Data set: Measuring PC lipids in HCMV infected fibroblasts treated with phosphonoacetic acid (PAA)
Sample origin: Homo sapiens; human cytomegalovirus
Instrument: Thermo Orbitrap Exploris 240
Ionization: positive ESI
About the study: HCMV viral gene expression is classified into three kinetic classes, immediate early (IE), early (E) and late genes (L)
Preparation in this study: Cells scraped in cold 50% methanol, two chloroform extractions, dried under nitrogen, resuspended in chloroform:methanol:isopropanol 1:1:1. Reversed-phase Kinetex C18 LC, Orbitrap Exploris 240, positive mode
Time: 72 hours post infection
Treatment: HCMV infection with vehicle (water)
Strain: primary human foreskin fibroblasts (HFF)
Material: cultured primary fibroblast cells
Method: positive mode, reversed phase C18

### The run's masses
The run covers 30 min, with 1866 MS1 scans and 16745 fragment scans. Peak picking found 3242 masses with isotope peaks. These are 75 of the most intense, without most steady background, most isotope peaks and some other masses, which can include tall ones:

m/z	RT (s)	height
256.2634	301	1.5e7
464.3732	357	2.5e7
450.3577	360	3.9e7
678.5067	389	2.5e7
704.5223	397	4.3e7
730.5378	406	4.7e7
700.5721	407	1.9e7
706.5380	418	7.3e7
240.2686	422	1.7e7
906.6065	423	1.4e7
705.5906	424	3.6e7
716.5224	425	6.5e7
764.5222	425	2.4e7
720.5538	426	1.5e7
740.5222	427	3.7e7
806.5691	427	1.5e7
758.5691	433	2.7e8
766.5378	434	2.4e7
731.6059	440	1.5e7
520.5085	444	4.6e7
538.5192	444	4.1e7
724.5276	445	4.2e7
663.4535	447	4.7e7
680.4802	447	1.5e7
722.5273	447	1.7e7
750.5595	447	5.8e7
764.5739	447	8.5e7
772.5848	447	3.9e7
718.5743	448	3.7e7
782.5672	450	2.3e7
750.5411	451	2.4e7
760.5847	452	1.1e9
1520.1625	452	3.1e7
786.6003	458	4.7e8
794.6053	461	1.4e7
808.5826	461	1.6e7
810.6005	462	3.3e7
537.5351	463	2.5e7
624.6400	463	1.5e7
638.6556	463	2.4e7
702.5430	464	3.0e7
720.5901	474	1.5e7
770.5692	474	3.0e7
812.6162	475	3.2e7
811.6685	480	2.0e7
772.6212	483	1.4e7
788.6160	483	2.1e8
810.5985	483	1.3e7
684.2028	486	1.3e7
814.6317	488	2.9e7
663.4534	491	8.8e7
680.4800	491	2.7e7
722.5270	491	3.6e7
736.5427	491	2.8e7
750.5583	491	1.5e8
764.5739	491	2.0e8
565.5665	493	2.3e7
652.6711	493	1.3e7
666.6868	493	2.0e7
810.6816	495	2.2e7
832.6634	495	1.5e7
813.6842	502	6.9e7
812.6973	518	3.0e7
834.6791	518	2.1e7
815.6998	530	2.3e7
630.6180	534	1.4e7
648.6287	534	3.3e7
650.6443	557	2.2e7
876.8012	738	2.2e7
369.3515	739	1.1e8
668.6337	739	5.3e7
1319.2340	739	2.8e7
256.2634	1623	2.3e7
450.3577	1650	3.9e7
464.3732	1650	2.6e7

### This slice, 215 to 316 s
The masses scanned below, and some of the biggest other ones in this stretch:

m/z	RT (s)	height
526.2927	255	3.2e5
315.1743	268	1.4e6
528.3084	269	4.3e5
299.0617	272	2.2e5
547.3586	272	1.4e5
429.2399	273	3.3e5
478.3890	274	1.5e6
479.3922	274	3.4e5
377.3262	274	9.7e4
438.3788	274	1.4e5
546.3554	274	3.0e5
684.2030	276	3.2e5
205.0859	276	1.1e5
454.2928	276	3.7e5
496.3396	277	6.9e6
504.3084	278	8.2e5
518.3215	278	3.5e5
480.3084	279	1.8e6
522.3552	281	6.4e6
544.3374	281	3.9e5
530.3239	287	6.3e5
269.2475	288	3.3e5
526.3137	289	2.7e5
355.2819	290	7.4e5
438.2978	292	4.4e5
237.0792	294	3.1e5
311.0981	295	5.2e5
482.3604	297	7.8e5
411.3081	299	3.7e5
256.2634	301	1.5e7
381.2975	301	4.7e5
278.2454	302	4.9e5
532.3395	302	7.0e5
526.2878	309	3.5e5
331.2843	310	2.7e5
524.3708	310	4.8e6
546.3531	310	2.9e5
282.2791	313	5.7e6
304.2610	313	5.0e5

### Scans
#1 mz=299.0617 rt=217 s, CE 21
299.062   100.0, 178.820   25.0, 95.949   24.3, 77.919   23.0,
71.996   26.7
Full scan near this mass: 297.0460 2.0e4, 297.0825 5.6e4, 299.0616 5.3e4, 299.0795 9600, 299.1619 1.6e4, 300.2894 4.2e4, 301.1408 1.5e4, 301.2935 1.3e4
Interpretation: Likely inorganic or metal-containing ion. Estimated probability 0.65.

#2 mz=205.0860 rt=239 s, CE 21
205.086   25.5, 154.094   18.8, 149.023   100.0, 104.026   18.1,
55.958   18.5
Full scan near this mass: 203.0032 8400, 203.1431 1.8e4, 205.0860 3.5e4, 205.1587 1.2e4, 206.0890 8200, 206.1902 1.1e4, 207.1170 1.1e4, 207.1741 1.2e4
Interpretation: The ion is C12H13O3+. Estimated probability 0.92.
Possible structures for C12H14O4 [M+H-H2O]+ (probability): 0.11 Monobutyl phthalate, CCCCOC(=O)c1ccccc1C(=O)O | 0.89 something else
Peak formulas, by exact mass: 104.026: C7H4O+• | 149.023: C8H5O3+ | 205.086: C12H13O3+ precursor

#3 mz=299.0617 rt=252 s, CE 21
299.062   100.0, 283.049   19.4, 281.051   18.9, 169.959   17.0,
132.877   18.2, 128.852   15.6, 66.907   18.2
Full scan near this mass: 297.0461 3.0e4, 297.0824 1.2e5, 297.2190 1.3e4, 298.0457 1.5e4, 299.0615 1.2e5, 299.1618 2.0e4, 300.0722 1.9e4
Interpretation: Likely inorganic or metal-containing ion. Estimated probability 0.65.

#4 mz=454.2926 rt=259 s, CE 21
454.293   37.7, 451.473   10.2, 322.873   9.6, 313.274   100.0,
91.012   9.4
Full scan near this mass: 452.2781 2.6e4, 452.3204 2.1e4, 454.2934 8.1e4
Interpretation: The ion is C21H45NO7P+. Estimated probability 0.94.
Peak formulas, by exact mass: 313.274: C19H37O3+ | 454.293: C21H45NO7P+ precursor

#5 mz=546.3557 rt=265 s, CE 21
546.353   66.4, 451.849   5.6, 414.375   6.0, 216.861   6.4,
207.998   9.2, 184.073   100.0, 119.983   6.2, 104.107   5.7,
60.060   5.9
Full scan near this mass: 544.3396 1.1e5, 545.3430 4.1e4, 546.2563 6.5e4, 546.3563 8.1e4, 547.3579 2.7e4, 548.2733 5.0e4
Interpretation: Lipid: LPC 20:3 (C28H52NO7P, [M+H]+).
Peak formulas, by exact mass: 104.107: C5H14NO+ | 184.073: C5H15NO4P+ | 546.353: C28H53NO7P+ precursor

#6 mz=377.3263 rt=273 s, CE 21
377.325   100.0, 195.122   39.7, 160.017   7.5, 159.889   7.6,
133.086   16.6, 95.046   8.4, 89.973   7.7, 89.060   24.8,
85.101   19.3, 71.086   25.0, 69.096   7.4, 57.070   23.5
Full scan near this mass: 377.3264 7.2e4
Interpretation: [M+H]+ of C21H44O5; a weak lead is 2-[2-[2-(2-tridecoxyethoxy)ethoxy]ethoxy]ethanol, CCCCCCCCCCCCCOCCOCCOCCOCCO or something close to it. Estimated probability 0.55.
Peak formulas, by exact mass: 57.070: C4H9+ | 71.086: C5H11+ | 85.101: C6H13+ | 195.122: C8H19O5+ | 377.325: C21H45O5+ precursor

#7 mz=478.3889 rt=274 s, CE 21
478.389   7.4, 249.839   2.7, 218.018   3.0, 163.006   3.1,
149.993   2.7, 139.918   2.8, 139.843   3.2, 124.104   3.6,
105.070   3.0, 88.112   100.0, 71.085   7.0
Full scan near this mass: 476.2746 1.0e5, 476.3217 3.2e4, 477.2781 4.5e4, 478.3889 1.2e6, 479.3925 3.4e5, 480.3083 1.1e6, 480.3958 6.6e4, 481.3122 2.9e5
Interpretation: The ion is C29H52NO4+. Estimated probability 0.96.
Peak formulas, by exact mass: 71.085: C5H11+ | 88.112: C5H14N+ | 478.389: C29H52NO4+ precursor

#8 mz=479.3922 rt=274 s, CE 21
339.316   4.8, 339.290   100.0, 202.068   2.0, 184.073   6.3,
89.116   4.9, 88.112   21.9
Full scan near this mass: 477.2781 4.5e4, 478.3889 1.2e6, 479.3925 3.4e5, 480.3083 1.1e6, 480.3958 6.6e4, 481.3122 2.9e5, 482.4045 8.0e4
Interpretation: Best ion formula, uncertain: C29H52NO4+. What was isolated is the M+1 isotope of that ion. Estimated probability 0.83.

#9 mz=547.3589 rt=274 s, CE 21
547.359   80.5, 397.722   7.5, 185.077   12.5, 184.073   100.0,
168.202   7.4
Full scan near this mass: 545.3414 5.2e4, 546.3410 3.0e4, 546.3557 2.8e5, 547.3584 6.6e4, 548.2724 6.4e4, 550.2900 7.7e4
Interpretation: Tentatively the lipid LPC 20:3 (C28H52NO7P, [M+H]+). What was isolated is the M+1 isotope of that ion. Estimated probability 0.65.

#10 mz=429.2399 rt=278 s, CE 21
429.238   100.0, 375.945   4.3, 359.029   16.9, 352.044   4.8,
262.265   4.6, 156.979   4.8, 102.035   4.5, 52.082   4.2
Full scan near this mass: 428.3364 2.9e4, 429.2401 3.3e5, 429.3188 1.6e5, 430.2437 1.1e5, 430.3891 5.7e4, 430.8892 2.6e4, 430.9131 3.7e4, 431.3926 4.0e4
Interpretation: Likely siloxane background ion. A better scan would help confirm this. Estimated probability 0.93.

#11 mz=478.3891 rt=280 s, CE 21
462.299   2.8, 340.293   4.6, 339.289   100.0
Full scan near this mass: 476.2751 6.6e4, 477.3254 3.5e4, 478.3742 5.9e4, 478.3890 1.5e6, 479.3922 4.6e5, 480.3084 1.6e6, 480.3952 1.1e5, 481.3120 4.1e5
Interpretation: Best ion formula, uncertain: C29H52NO4+. Estimated probability 0.58.
Peak formulas, by exact mass: 339.289: C21H39O3+

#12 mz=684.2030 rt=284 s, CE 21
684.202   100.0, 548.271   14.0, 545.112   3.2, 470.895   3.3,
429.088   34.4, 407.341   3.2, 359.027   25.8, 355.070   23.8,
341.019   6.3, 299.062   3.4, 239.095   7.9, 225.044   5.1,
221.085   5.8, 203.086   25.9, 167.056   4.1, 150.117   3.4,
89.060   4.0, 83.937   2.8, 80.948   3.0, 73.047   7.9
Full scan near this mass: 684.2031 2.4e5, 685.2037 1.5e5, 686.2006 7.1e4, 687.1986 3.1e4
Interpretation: Likely siloxane background ion. Estimated probability 0.95.

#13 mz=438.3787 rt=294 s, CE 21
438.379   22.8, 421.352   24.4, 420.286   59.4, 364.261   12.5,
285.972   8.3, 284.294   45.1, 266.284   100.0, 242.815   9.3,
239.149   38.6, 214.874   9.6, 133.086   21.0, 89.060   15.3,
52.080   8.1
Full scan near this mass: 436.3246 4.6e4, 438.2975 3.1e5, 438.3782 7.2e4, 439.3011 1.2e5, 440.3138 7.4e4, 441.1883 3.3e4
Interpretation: Best ion formula, uncertain: C23H52NO6+. A better scan would help confirm this. The spectrum may be mixed.

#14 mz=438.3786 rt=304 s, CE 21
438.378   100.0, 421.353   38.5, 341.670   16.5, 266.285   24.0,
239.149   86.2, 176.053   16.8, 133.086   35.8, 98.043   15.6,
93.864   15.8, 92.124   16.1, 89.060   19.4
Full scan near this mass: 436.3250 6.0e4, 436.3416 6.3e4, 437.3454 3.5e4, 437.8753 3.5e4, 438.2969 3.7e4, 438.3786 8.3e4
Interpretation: C23H52NO6+; most likely C23H48O6 as [M+NH4]+. No structure assigned. Estimated probability 0.93. Likely class: Organooxygen compounds.
Possible structures for C23H48O6 [M+NH4]+ (probability): 0.15 2-[2-[2-[2-(2-tridecoxyethoxy)ethoxy]ethoxy]ethoxy]ethanol, CCCCCCCCCCCCCOCCOCCOCCOCCOCCO | 0.08 CCCCCCCCCCCC(C)OCCOCCOCCOCCOCCO (in silico) | 0.03 CC(C)CC(C)CCCC(C)CCOCCOCCOCCOCCOCCO | 0.74 something else
Peak formulas, by exact mass: 239.149: C10H23O6+ | 421.353: C23H49O6+ | 438.378: C23H52NO6+ precursor

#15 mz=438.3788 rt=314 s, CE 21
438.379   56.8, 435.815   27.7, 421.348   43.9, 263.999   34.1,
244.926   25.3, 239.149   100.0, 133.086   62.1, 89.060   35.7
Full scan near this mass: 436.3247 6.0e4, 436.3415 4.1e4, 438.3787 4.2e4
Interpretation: C23H52NO6+; most likely C23H48O6 as [M+NH4]+. No structure assigned. Estimated probability 0.93.
Possible structures for C23H48O6 [M+NH4]+ (probability): 0.15 2-[2-[2-[2-(2-tridecoxyethoxy)ethoxy]ethoxy]ethoxy]ethanol, CCCCCCCCCCCCCOCCOCCOCCOCCOCCO | 0.08 CCCCCCCCCCCC(C)OCCOCCOCCOCCOCCO (in silico) | 0.03 CC(C)CC(C)CCCC(C)CCOCCOCCOCCOCCOCCO | 0.74 something else
Peak formulas, by exact mass: 239.149: C10H23O6+ | 438.379: C23H52NO6+ precursor

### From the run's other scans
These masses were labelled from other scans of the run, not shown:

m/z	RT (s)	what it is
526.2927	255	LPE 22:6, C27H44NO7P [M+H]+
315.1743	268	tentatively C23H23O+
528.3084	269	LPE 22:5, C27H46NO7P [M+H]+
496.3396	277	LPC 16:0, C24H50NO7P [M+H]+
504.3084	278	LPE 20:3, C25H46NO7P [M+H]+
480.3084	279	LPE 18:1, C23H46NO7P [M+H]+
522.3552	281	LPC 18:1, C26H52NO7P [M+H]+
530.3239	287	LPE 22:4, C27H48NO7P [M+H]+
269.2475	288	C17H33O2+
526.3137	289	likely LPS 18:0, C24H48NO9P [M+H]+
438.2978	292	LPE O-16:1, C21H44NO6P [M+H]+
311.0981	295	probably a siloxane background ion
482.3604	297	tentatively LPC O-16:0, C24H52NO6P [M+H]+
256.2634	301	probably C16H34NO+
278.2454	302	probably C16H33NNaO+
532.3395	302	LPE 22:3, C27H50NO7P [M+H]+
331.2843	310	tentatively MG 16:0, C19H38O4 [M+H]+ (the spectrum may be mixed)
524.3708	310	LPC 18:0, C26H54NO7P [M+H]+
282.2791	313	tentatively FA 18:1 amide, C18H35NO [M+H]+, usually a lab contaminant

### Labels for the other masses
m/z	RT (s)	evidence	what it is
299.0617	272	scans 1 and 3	probably an inorganic or metal-containing ion
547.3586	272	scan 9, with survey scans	probably an isotope peak of 546.3554
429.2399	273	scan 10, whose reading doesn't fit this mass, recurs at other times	no label (perhaps background, or a peak's tail)
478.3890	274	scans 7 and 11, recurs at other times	C29H52NO4+ (perhaps background, or a peak's tail)
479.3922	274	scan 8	perhaps an isotope peak of C29H52NO4+
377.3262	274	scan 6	tentatively 2-[2-[2-(2-tridecoxyethoxy)ethoxy]ethoxy]ethanol or an isomer, C21H44O5 [M+H]+, usually a lab contaminant
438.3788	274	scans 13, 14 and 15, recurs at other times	probably C23H48O6 [M+NH4]+ (perhaps background, or a peak's tail)
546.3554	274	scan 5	LPC 20:3, C28H52NO7P [M+H]+
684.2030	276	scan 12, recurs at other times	probably a siloxane background ion (perhaps background, or a peak's tail)
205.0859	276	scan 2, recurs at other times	C12H13O3+ (perhaps background, or a peak's tail)
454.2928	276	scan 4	C21H45NO7P+
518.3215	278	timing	probably [M+Na]+ of the molecule that gives 496.3396 (LPC 16:0)
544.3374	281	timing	probably [M+Na]+ of the molecule that gives 522.3552 (LPC 18:1)
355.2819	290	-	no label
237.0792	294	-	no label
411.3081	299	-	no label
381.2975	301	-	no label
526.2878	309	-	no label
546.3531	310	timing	probably [M+Na]+ of the molecule that gives 524.3708 (LPC 18:0)
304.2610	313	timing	probably [M+Na]+ of the molecule that gives 282.2791 (tentatively FA 18:1 amide), usually a lab contaminant

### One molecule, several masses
- At 277 s, 2 masses probably come from one molecule, LPC 16:0 (C24H50NO7P): 496.3396 [M+H]+ and 518.3215 [M+Na]+.
- At 281 s, 2 masses probably come from one molecule, LPC 18:1 (C26H52NO7P): 522.3552 [M+H]+ and 544.3374 [M+Na]+.
- At 310 s, 2 masses probably come from one molecule, LPC 18:0 (C26H54NO7P): 524.3708 [M+H]+ and 546.3531 [M+Na]+.
- At 313 s, 2 masses probably come from one molecule, tentatively FA 18:1 amide (C18H35NO), usually a lab contaminant: 282.2791 [M+H]+ and 304.2610 [M+Na]+.